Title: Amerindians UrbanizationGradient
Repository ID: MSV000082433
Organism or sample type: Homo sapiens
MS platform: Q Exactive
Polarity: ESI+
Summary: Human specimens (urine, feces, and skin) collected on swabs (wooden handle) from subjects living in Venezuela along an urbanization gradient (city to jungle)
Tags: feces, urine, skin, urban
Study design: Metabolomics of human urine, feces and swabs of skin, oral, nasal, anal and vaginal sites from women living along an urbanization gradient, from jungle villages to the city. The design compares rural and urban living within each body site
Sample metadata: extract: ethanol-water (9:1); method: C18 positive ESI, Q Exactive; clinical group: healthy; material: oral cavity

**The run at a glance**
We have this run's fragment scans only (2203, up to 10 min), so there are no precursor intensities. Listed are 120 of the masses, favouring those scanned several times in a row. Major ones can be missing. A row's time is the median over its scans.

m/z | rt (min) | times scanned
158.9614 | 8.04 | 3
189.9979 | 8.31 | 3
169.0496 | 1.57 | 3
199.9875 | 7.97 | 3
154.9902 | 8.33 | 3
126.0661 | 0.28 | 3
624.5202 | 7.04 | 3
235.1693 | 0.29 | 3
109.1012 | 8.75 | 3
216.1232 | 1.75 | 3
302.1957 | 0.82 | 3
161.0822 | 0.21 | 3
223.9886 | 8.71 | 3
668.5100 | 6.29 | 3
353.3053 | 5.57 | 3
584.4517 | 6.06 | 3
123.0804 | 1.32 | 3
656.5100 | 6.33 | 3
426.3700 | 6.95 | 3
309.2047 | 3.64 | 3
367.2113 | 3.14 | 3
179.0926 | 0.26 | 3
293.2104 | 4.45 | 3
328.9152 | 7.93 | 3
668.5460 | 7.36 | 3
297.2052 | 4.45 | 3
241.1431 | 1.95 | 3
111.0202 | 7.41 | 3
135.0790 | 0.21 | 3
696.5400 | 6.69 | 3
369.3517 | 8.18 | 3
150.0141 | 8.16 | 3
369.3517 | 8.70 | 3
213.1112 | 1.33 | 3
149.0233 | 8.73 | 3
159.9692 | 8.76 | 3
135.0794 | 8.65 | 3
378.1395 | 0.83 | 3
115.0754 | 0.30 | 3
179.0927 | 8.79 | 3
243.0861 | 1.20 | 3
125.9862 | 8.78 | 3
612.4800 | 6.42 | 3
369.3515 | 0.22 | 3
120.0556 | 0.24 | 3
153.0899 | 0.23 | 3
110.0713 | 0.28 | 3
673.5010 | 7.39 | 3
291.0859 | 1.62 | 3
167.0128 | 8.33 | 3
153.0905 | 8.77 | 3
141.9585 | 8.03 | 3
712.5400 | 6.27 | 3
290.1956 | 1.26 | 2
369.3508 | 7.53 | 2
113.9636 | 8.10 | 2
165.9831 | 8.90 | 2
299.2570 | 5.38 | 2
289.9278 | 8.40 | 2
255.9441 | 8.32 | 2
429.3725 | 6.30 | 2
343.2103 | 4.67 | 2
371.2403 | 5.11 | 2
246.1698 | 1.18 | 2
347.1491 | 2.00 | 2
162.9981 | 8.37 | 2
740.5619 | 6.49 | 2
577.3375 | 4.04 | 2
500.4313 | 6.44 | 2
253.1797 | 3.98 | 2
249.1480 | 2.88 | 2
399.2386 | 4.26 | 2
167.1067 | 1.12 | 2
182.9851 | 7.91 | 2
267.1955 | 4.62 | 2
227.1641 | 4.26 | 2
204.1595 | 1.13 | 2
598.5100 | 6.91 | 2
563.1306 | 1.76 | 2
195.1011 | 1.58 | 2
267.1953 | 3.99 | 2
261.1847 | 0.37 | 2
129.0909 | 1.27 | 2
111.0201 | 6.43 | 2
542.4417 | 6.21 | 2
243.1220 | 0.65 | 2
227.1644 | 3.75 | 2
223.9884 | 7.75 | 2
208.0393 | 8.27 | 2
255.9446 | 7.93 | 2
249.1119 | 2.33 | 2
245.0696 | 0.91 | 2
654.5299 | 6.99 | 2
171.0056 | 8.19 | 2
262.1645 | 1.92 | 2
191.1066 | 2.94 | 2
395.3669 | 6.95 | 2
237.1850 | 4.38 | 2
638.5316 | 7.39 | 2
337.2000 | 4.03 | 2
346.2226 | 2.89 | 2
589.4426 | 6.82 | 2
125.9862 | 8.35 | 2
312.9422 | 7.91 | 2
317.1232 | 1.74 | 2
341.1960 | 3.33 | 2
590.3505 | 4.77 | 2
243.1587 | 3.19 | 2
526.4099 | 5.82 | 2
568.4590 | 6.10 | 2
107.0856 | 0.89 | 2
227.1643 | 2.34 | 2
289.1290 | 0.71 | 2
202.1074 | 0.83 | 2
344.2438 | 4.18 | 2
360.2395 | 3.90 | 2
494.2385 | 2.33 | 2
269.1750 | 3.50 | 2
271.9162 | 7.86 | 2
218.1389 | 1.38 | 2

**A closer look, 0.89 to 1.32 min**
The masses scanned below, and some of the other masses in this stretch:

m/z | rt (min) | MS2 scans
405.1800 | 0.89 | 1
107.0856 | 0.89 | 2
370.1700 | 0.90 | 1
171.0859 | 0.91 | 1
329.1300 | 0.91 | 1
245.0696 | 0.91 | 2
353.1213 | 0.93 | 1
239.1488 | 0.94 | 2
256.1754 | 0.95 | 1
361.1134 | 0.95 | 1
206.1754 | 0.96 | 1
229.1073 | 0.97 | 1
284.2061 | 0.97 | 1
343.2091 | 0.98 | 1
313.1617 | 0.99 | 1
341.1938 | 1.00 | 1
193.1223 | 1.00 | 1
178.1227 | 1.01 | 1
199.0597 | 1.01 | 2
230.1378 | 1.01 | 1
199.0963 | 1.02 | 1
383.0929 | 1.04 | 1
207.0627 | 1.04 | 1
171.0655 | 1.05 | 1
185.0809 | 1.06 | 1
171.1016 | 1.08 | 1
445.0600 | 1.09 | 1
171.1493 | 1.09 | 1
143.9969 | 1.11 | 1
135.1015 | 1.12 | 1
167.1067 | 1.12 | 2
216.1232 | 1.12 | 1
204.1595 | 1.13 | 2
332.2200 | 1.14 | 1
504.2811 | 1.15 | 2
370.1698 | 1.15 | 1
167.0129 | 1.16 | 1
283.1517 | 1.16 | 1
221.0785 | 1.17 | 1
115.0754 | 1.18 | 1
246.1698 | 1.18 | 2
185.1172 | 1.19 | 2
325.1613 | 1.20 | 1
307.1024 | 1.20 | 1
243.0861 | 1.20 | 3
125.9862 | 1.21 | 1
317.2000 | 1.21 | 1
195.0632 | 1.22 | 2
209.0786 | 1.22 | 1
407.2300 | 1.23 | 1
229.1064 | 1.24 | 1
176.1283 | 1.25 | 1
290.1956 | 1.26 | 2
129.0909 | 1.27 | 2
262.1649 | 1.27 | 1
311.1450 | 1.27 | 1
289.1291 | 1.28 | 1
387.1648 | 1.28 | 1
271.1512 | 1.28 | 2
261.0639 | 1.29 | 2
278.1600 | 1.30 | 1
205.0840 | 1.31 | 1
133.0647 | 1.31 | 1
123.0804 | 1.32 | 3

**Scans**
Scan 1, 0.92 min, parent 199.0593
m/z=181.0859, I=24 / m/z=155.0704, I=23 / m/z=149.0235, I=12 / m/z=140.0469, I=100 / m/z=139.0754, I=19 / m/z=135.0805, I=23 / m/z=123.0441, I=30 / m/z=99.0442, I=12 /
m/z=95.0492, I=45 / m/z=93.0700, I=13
[M+H]+ of C9H10O5; a weak lead is Syringic acid, COc1cc(C(=O)O)cc(OC)c1O or something close to it. Confidence 0.53.
Fragment ions:
  155.0704 C8H11O3+ loss of CO2
  149.0235 C8H5O3+
  140.0469 C7H8O3+•
  123.0441 C7H7O2+ loss of C2H4O3
  99.0442 C5H7O2+ loss of C4H4O3
  95.0492 C6H7O+ loss of C3H4O4
  93.0700 C7H9+ loss of C2H2O5
Candidates for C9H10O5 [M+H]+, with the chance of each:
  Syringic acid, COc1cc(C(=O)O)cc(OC)c1O: 0.23
  3-Hydroxy-4,5-dimethoxybenzoic acid, COc1cc(C(=O)O)cc(O)c1OC: 0.11
  none of these: 0.66

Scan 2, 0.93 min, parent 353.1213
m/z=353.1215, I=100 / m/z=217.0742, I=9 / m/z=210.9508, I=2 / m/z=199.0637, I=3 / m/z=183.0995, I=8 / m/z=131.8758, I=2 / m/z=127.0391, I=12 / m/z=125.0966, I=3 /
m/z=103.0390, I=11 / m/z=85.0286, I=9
[M+Na]+ of C15H22O8; a weak lead is COc1cc(CCO)ccc1OC1OC(CO)C(O)C(O)C1O or something close to it. Another ion of the same compound would help confirm this. Confidence 0.60.
Fragment ions:
  353.1215 C15H22NaO8+ (precursor)
  183.0995 C8H16NaO3+ loss of C7H6O5
  127.0391 C6H7O3+
  103.0390 C4H7O3+
  85.0286 C4H5O2+

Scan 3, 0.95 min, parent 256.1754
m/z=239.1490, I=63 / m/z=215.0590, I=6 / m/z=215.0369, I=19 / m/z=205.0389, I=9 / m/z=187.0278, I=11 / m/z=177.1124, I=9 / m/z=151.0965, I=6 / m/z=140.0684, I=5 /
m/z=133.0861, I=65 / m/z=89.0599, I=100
[M+NH4]+ of C10H22O6; best candidate, uncertain: pentaethylene glycol, OCCOCCOCCOCCOCCO. Confidence 0.62.
Fragment ions:
  239.1490 C10H23O6+ loss of NH3
  177.1124 C8H17O4+
  151.0965 C6H15O4+ loss of C4H11NO2
  89.0599 C4H9O2+
Candidates for C10H22O6 [M+NH4]+, with the chance of each:
  pentaethylene glycol, OCCOCCOCCOCCOCCO: 0.62
  none of these: 0.38

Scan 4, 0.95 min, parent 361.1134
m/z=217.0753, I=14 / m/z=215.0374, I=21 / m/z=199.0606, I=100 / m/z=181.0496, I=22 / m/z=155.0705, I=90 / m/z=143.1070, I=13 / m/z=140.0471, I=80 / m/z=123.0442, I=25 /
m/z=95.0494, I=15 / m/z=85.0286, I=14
Best ion formula, uncertain: C15H21O10+. Confidence 0.74.
Fragment ions:
  199.0606 C9H11O5+ loss of C6H10O5
  181.0496 C9H9O4+ loss of C6H12O6
  155.0705 C8H11O3+
  143.1070 C8H15O2+
  140.0471 C7H8O3+•
  123.0442 C7H7O2+
  95.0494 C6H7O+
  85.0286 C4H5O2+

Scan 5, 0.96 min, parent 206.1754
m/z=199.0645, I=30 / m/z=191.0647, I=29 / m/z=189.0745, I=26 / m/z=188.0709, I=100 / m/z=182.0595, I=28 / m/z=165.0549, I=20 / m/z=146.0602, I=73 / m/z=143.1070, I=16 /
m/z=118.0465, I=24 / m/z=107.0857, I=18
Best ion formula, uncertain: C10H24NO3+. Much of the strong signal is not assigned to this ion.

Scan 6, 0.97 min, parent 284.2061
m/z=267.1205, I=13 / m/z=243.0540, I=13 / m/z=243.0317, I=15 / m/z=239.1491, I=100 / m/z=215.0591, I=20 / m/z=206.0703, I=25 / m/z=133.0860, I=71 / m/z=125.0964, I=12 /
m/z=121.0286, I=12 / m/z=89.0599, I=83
Ion C12H30NO6+, likely [M+NH4]+ of C12H26O6; structure open. Confidence 0.83.
Fragment ions:
  239.1491 C10H23O6+ loss of C2H7N
  89.0599 C4H9O2+
Candidates for C12H26O6 [M+NH4]+, with the chance of each:
  3,6,9,12,15-Pentaoxaheptadecan-1-ol, CCOCCOCCOCCOCCOCCO: 0.30
  none of these: 0.70

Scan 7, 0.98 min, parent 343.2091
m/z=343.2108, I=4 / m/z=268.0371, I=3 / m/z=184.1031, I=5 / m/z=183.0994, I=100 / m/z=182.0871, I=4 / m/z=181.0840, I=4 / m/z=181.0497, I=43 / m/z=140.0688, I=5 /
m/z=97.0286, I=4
Best ion formula, uncertain: C16H32NaO6+. Confidence 0.85.
Fragment ions:
  343.2108 C16H32NaO6+ (precursor)
  183.0994 C8H16NaO3+ loss of C8H16O3
  181.0840 C8H14NaO3+ loss of C8H18O3
  97.0286 C5H5O2+

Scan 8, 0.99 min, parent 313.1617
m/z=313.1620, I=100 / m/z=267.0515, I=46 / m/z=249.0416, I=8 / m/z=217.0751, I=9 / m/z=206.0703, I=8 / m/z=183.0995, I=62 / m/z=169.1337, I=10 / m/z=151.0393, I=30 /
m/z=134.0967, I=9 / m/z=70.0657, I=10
By mass alone: 70.0657 C4H8N+. No confident formula. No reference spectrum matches.

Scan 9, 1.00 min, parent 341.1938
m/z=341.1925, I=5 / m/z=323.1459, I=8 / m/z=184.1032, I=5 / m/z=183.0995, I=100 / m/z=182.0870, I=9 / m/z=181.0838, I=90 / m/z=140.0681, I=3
Tentative formulas, best first: C16H30NaO6+ 0.11. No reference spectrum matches.

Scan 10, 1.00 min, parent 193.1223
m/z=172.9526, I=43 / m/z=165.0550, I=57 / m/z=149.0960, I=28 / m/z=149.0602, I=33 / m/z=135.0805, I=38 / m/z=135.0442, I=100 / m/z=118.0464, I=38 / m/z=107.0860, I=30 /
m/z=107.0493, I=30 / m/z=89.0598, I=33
By mass alone: 107.0860 C8H11+, 89.0598 C4H9O2+. No confident formula. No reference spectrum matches.

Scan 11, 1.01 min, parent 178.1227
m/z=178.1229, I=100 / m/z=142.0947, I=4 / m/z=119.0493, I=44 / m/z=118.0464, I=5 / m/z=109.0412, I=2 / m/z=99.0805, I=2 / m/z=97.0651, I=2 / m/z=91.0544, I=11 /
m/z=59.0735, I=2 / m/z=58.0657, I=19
Composition C11H16NO+; not identified further. Confidence 1.00.
Fragment ions:
  178.1229 C11H16NO+ (precursor)
  119.0493 C8H7O+ loss of C3H9N
  99.0805 C6H11O+ loss of C5H5N
  97.0651 C6H9O+ loss of C5H7N
  91.0544 C7H7+ loss of C4H9NO
  58.0657 C3H8N+ loss of C8H8O
Candidates for C11H16NO [M]+, with the chance of each:
  (3-formylphenyl)methyl-trimethylazanium, C[N+](C)(C)Cc1cccc(C=O)c1: 0.30
  (2-formylphenyl)methyl-trimethylazanium, C[N+](C)(C)Cc1ccccc1C=O: 0.27
  trimethyl(phenacyl)azanium, C[N+](C)(C)CC(=O)c1ccccc1: 0.16
  (4-formylphenyl)methyl-trimethylazanium, C[N+](C)(C)Cc1ccc(C=O)cc1: 0.04
  none of these: 0.23

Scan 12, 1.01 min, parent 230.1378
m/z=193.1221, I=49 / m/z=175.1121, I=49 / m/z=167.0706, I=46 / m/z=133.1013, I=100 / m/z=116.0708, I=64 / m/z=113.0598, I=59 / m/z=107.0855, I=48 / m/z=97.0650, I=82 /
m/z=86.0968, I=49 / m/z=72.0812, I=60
Composition C11H20NO4+; not identified further. Confidence 1.00.
Fragment ions:
  167.0706 C9H11O3+
  113.0598 C6H9O2+ loss of C5H11NO2
  107.0855 C8H11+ loss of C3H9NO4
  97.0650 C6H9O+ loss of C5H11NO3

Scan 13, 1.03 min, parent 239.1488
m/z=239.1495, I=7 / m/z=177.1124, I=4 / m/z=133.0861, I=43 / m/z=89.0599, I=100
Comes out with scan 3, and together they fit one molecule, C10H22O6, as [M+NH4]+ there and [M+H]+ here. [M+H]+ of C10H22O6, probably pentaethylene glycol, OCCOCCOCCOCCOCCO. Confidence 0.88. Likely class: Organooxygen compounds.
Fragment ions:
  239.1495 C10H23O6+ (precursor)
  89.0599 C4H9O2+ loss of C6H14O4
Candidates for C10H22O6 [M+H]+, with the chance of each:
  pentaethylene glycol, OCCOCCOCCOCCOCCO: 0.88
  none of these: 0.12

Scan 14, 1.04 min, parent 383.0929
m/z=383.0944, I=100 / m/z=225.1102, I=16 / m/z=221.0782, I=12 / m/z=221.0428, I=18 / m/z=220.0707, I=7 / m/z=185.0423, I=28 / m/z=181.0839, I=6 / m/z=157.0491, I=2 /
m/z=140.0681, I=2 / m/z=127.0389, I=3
Ion C15H20NaO10+, likely [M+Na]+ of C15H20O10; structure open. A better scan would help confirm this. Confidence 0.85.
Fragment ions:
  383.0944 C15H20NaO10+ (precursor)
  221.0782 C10H14NaO4+ loss of C5H6O6
  221.0428 C9H10NaO5+ loss of C6H10O5
  220.0707 C10H13NaO4+•
  185.0423 C6H10NaO5+ loss of C9H10O5
  181.0839 C8H14NaO3+
  157.0491 C7H9O4+
  127.0389 C6H7O3+

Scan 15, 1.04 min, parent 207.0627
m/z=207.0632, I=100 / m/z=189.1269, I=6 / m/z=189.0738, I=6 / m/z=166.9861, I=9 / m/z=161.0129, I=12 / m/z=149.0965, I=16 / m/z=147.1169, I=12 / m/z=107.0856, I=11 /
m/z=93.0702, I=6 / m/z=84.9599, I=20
Composition C9H12NaO4+; not identified further. Another ion of the same compound would help confirm this.

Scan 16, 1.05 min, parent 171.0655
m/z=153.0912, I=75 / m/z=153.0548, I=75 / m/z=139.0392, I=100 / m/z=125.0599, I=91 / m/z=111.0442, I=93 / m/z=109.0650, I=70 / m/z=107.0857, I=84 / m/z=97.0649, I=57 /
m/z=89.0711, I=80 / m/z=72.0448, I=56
Composition C8H11O4+; not identified further. Confidence 1.00.
Fragment ions:
  153.0548 C8H9O3+ loss of H2O
  139.0392 C7H7O3+ loss of CH4O
  125.0599 C7H9O2+ loss of CH2O2
  111.0442 C6H7O2+ loss of C2H4O2
  109.0650 C7H9O+ loss of CH2O3
  97.0649 C6H9O+ loss of C2H2O3

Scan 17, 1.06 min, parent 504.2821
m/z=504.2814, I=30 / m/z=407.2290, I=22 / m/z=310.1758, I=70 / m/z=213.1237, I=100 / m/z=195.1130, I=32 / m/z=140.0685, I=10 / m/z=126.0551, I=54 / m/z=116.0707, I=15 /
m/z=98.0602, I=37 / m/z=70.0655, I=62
[M+H]+ of C25H37N5O6; a weak lead is O=C(O)C1CCCN1C(=O)C1CCCN1C(=O)C1CCCN1C(=O)C1CCCN1C(=O)C1CCCN1 or something close to it. Confidence 0.70.
Fragment ions:
  504.2814 C25H38N5O6+ (precursor)
  407.2290 C20H31N4O5+ loss of C5H7NO
  310.1758 C15H24N3O4+ loss of C10H14N2O2
  213.1237 C10H17N2O3+
  195.1130 C10H15N2O2+
  126.0551 C6H8NO2+
  116.0707 C5H10NO2+
  98.0602 C5H8NO+
  70.0655 C4H8N+

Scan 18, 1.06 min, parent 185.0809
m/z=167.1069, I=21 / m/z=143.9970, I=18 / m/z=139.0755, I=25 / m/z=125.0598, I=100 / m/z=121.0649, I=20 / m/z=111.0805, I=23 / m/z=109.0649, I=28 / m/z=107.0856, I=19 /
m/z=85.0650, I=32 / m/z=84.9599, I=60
Ion C9H13O4+, likely [M+H]+ of C9H12O4; structure open. Confidence 0.83.
Fragment ions:
  139.0755 C8H11O2+ loss of CH2O2
  125.0598 C7H9O2+ loss of C2H4O2
  121.0649 C8H9O+ loss of CH2O2 + H2O
  111.0805 C7H11O+ loss of C2H2O3
  109.0649 C7H9O+ loss of C2H4O3
  107.0856 C8H11+ loss of CH2O4
  85.0650 C5H9O+ loss of C4H4O3

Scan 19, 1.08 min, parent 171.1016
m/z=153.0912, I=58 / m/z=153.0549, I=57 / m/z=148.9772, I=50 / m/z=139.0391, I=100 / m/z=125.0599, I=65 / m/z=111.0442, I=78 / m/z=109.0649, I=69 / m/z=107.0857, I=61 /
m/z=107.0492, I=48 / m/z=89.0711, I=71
Ion C9H15O3+, likely [M+H]+ of C9H14O3; structure open. Confidence 0.89.
Fragment ions:
  153.0912 C9H13O2+ loss of H2O
  125.0599 C7H9O2+ loss of C2H6O
  111.0442 C6H7O2+ loss of C3H8O
  109.0649 C7H9O+ loss of C2H6O2
  107.0857 C8H11+ loss of CH2O2 + H2O
  107.0492 C7H7O+

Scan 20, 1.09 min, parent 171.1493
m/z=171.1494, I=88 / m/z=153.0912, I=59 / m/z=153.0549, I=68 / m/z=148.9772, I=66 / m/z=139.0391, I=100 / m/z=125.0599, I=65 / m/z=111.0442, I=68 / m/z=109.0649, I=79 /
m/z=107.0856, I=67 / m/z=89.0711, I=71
Ion C9H19N2O+, likely [M+H]+ of C9H18N2O; structure open. Much of the strong signal is not assigned to this ion.

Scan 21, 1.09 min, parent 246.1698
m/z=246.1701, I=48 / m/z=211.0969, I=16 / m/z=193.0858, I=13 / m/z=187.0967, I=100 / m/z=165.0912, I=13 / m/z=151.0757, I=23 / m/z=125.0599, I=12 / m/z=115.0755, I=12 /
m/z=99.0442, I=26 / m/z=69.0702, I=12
Ion C12H24NO4+, likely [M]+ of C12H24NO4; structure open. Confidence 0.74.
Fragment ions:
  246.1701 C12H24NO4+ (precursor)
  187.0967 C9H15O4+ loss of C3H9N
  165.0912 C10H13O2+
  151.0757 C9H11O2+
  125.0599 C7H9O2+
  115.0755 C6H11O2+ loss of C6H13NO2
  99.0442 C5H7O2+ loss of C7H17NO2
  69.0702 C5H9+ loss of C7H15NO4
Candidates for C12H24NO4 [M]+, with the chance of each:
  2-(6-carboxyhexanoyloxy)ethyl-trimethylazanium, C[N+](C)(C)CCOC(=O)CCCCCC(=O)O (in silico): 0.12
  none of these: 0.88

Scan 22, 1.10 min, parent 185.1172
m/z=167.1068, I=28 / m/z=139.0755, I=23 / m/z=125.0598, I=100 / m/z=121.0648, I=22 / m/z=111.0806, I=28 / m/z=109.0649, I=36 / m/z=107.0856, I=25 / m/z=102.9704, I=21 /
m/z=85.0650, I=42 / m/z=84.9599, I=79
Ion C10H17O3+, likely [M+H]+ of C10H16O3; structure open. Confidence 0.85.
Fragment ions:
  167.1068 C10H15O2+ loss of H2O
  139.0755 C8H11O2+ loss of C2H6O
  125.0598 C7H9O2+ loss of C3H8O
  121.0648 C8H9O+
  111.0806 C7H11O+ loss of C3H6O2
  109.0649 C7H9O+ loss of C3H8O2
  107.0856 C8H11+ loss of C2H6O3
  85.0650 C5H9O+ loss of C5H8O2

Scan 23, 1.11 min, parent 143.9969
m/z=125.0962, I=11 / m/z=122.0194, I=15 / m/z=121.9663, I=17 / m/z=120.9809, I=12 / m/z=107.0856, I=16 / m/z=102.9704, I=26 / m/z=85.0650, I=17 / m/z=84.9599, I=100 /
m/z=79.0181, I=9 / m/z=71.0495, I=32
Likely calcium adduct ion: CaC3H6NO3+. Confidence 0.54.

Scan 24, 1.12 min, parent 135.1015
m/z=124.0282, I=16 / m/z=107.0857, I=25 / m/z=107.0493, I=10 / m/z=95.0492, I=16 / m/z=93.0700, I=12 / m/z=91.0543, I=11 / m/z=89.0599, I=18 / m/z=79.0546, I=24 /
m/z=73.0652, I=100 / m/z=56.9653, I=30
[M+H]+ of C6H14O3; best candidate, uncertain: 2-(2-Ethoxyethoxy)ethanol, CCOCCOCCO.

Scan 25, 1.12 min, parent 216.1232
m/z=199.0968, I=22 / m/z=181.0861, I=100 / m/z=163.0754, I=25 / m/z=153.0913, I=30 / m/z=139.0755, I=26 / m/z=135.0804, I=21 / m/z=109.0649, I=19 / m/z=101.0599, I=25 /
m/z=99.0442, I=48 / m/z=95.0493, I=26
Ion C10H18NO4+, likely [M+NH4]+ of C10H14O4; structure open. Confidence 0.99.
Fragment ions:
  199.0968 C10H15O4+ loss of NH3
  181.0861 C10H13O3+ loss of H2O + NH3
  163.0754 C10H11O2+ loss of 2 H2O + NH3
  153.0913 C9H13O2+ loss of CH5NO2
  139.0755 C8H11O2+ loss of C2H7NO2
  109.0649 C7H9O+ loss of C3H9NO3
  101.0599 C5H9O2+ loss of C5H9NO2
  99.0442 C5H7O2+ loss of C5H11NO2
  95.0493 C6H7O+ loss of C4H11NO3
Candidates for C10H14O4 [M+NH4]+, with the chance of each:
  1-(2-methyl-5-oxooxolan-2-yl)pentane-1,4-dione, CC(=O)CCC(=O)C1(C)CCC(=O)O1: 0.23
  CC1C2OC3(C)CC(=O)C1CC3(O)O2: 0.03
  none of these: 0.74

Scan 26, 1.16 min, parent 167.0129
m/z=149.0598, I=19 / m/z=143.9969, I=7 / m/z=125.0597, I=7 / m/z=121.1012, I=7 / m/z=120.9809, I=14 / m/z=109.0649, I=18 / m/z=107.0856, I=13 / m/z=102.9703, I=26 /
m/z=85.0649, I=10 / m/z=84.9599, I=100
Likely calcium adduct ion: CaC5H7N2O2+. Confidence 0.54.

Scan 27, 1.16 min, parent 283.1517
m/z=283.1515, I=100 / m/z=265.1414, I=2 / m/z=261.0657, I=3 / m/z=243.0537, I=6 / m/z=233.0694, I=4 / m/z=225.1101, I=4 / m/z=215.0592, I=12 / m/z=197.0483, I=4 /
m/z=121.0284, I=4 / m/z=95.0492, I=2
Ion C13H24NaO5+, likely [M+Na]+ of C13H24O5; structure open.

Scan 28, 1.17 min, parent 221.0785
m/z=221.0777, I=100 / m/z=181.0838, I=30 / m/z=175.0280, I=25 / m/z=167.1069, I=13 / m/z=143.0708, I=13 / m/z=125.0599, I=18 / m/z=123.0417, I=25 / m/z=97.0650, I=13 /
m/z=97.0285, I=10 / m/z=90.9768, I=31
Comes out with scan 25, and together they fit one molecule, C10H14O4, as [M+NH4]+ there and [M+Na]+ here. The ion is then C10H14NaO4+.
Fragment ions:
  221.0777 C10H14NaO4+ (precursor)
  143.0708 C7H11O3+ loss of C3H3NaO
  125.0599 C7H9O2+ loss of C3H5NaO2
  123.0417 C5H8NaO2+ loss of C5H6O2
  97.0650 C6H9O+ loss of C4H5NaO3
  97.0285 C5H5O2+ loss of C5H9NaO2

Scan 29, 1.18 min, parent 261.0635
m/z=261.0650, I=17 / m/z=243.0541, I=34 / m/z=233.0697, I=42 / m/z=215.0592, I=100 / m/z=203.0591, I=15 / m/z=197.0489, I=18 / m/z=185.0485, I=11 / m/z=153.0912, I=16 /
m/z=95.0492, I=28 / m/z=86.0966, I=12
Likely metal adduct ion. Confidence 0.63.

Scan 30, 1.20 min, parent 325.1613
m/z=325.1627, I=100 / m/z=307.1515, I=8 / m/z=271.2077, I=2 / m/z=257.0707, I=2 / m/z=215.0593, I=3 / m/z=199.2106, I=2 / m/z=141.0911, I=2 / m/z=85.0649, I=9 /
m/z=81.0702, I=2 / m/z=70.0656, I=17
Mass differences fit H2O to 307.1515. By mass alone: 81.0702 C6H9+, 70.0656 C4H8N+. Tentative formulas, best first: C12H25N2O8+ 0.26. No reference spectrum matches.

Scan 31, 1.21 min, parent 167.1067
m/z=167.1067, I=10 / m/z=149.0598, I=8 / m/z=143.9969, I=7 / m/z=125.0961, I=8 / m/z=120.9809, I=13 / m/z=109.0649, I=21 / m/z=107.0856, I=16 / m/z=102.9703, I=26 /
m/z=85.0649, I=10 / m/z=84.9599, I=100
Comes out with scan 22, and together they fit one molecule, C10H16O3, as [M+H]+ there and [M+H-H2O]+ here. That would make the ion C10H15O2+.

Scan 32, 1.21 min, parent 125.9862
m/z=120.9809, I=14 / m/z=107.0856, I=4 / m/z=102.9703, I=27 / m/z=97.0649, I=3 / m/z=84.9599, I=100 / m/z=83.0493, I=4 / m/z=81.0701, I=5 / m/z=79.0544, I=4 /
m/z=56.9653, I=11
Likely calcium adduct ion: CaC3H4NO2+. Confidence 0.65.

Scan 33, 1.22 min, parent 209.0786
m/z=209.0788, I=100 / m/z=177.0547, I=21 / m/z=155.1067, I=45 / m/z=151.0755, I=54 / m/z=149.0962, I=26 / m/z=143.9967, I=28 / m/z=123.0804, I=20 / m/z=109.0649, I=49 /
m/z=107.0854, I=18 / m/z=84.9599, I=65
Composition C9H14NaO4+; not identified further. Another ion of the same compound would help confirm this.

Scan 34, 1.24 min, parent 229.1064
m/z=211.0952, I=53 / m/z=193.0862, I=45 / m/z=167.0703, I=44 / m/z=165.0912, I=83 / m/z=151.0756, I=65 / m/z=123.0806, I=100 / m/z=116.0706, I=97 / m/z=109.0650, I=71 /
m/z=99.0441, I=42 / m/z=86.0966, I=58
Mass differences fit H2O to 211.0952, 2 H2O to 193.0862, CH2O2 + H2O to 165.0912. By mass alone: 86.0966 C5H12N+. No confident formula. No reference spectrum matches.

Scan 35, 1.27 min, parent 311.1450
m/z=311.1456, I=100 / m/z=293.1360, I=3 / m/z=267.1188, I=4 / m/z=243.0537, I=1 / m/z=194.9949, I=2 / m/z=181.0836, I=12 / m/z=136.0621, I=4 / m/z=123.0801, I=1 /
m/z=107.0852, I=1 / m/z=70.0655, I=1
Mass differences fit H2O to 293.1360. By mass alone: 107.0852 C8H11+, 70.0655 C4H8N+. No confident formula. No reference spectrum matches.

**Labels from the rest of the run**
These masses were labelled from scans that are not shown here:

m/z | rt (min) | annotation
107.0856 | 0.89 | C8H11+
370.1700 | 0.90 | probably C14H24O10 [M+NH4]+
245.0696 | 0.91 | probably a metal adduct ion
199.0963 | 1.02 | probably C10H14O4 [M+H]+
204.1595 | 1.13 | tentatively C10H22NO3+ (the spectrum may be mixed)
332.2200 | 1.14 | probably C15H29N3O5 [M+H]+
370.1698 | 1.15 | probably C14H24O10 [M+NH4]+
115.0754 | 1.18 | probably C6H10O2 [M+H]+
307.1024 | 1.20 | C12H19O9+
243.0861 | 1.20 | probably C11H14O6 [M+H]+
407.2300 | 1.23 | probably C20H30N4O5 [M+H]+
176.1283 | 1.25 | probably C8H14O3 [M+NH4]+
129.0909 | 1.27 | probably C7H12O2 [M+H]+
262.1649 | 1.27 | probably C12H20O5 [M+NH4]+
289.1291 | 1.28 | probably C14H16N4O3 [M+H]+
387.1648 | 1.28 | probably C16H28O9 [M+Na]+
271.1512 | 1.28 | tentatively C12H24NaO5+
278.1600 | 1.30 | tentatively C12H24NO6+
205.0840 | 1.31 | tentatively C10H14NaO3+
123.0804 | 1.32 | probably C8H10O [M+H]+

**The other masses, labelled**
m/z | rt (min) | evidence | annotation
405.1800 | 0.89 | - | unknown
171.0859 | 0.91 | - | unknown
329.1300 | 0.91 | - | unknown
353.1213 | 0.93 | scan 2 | tentatively COc1cc(CCO)ccc1OC1OC(CO)C(O)C(O)C1O or an isomer, C15H22O8 [M+Na]+
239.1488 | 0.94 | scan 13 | likely pentaethylene glycol, C10H22O6 [M+H]+, usually a lab contaminant
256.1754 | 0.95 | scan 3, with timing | probably [M+NH4]+ of the molecule that gives 239.1488 (likely pentaethylene glycol), usually a lab contaminant
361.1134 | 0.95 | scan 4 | tentatively C15H21O10+
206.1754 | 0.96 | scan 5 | tentatively C10H24NO3+ (the spectrum may be mixed)
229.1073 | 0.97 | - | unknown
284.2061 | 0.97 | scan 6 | probably C12H26O6 [M+NH4]+
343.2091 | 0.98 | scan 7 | tentatively C16H32NaO6+
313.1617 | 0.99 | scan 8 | unknown
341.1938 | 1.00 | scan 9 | unknown
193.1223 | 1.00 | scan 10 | unknown
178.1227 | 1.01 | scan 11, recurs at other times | C11H16NO+ (perhaps background, or a peak's tail)
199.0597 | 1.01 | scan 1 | tentatively Syringic acid or an isomer, C9H10O5 [M+H]+
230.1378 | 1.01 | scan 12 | C11H20NO4+
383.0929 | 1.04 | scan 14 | probably C15H20O10 [M+Na]+
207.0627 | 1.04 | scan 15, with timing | probably [M+Na]+ of the molecule that gives 185.0809 (C9H12O4)
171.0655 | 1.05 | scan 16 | C8H11O4+
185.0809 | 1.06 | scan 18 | probably C9H12O4 [M+H]+
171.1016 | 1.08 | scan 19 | probably C9H14O3 [M+H]+
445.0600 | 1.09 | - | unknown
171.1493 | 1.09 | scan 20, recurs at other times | probably C9H18N2O [M+H]+ (the spectrum may be mixed) (perhaps background, or a peak's tail)
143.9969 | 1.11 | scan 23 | probably a calcium adduct ion
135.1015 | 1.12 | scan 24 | tentatively 2-(2-Ethoxyethoxy)ethanol, C6H14O3 [M+H]+, usually a lab contaminant
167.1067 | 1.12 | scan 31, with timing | probably [M+H-H2O]+ of the molecule that gives 185.1172 (C10H16O3)
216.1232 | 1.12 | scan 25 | probably C10H14O4 [M+NH4]+
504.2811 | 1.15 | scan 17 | tentatively O=C(O)C1CCCN1C(=O)C1CCCN1C(=O)C1CCCN1C(=O)C1CCCN1C(=O)C1CCCN1 or an isomer, C25H37N5O6 [M+H]+
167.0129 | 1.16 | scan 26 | probably a calcium adduct ion
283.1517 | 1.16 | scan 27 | probably C13H24O5 [M+Na]+
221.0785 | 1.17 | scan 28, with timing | probably [M+Na]+ of the molecule that gives 216.1232 (C10H14O4)
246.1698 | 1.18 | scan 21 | probably C12H24NO4 [M]+
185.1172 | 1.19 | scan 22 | probably C10H16O3 [M+H]+
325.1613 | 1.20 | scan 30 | unknown
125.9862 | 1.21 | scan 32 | probably a calcium adduct ion
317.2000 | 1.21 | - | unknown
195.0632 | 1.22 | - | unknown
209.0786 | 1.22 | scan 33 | probably C9H14NaO4+
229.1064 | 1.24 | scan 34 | unknown
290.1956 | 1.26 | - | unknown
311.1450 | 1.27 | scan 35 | unknown
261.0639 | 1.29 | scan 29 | probably a metal adduct ion
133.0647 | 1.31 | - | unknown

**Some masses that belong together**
- At 0.94 min, 2 masses probably come from one molecule, likely pentaethylene glycol (C10H22O6), usually a lab contaminant: 239.1488 [M+H]+ and 256.1754 [M+NH4]+.
- At 1.06 min, 2 masses probably come from one molecule, C9H12O4: 185.0809 [M+H]+ and 207.0627 [M+Na]+.
- At 1.12 min, 2 masses probably come from one molecule, C10H14O4: 216.1232 [M+NH4]+ and 221.0785 [M+Na]+.
- At 1.19 min, 2 masses probably come from one molecule, C10H16O3: 185.1172 [M+H]+ and 167.1067 [M+H-H2O]+.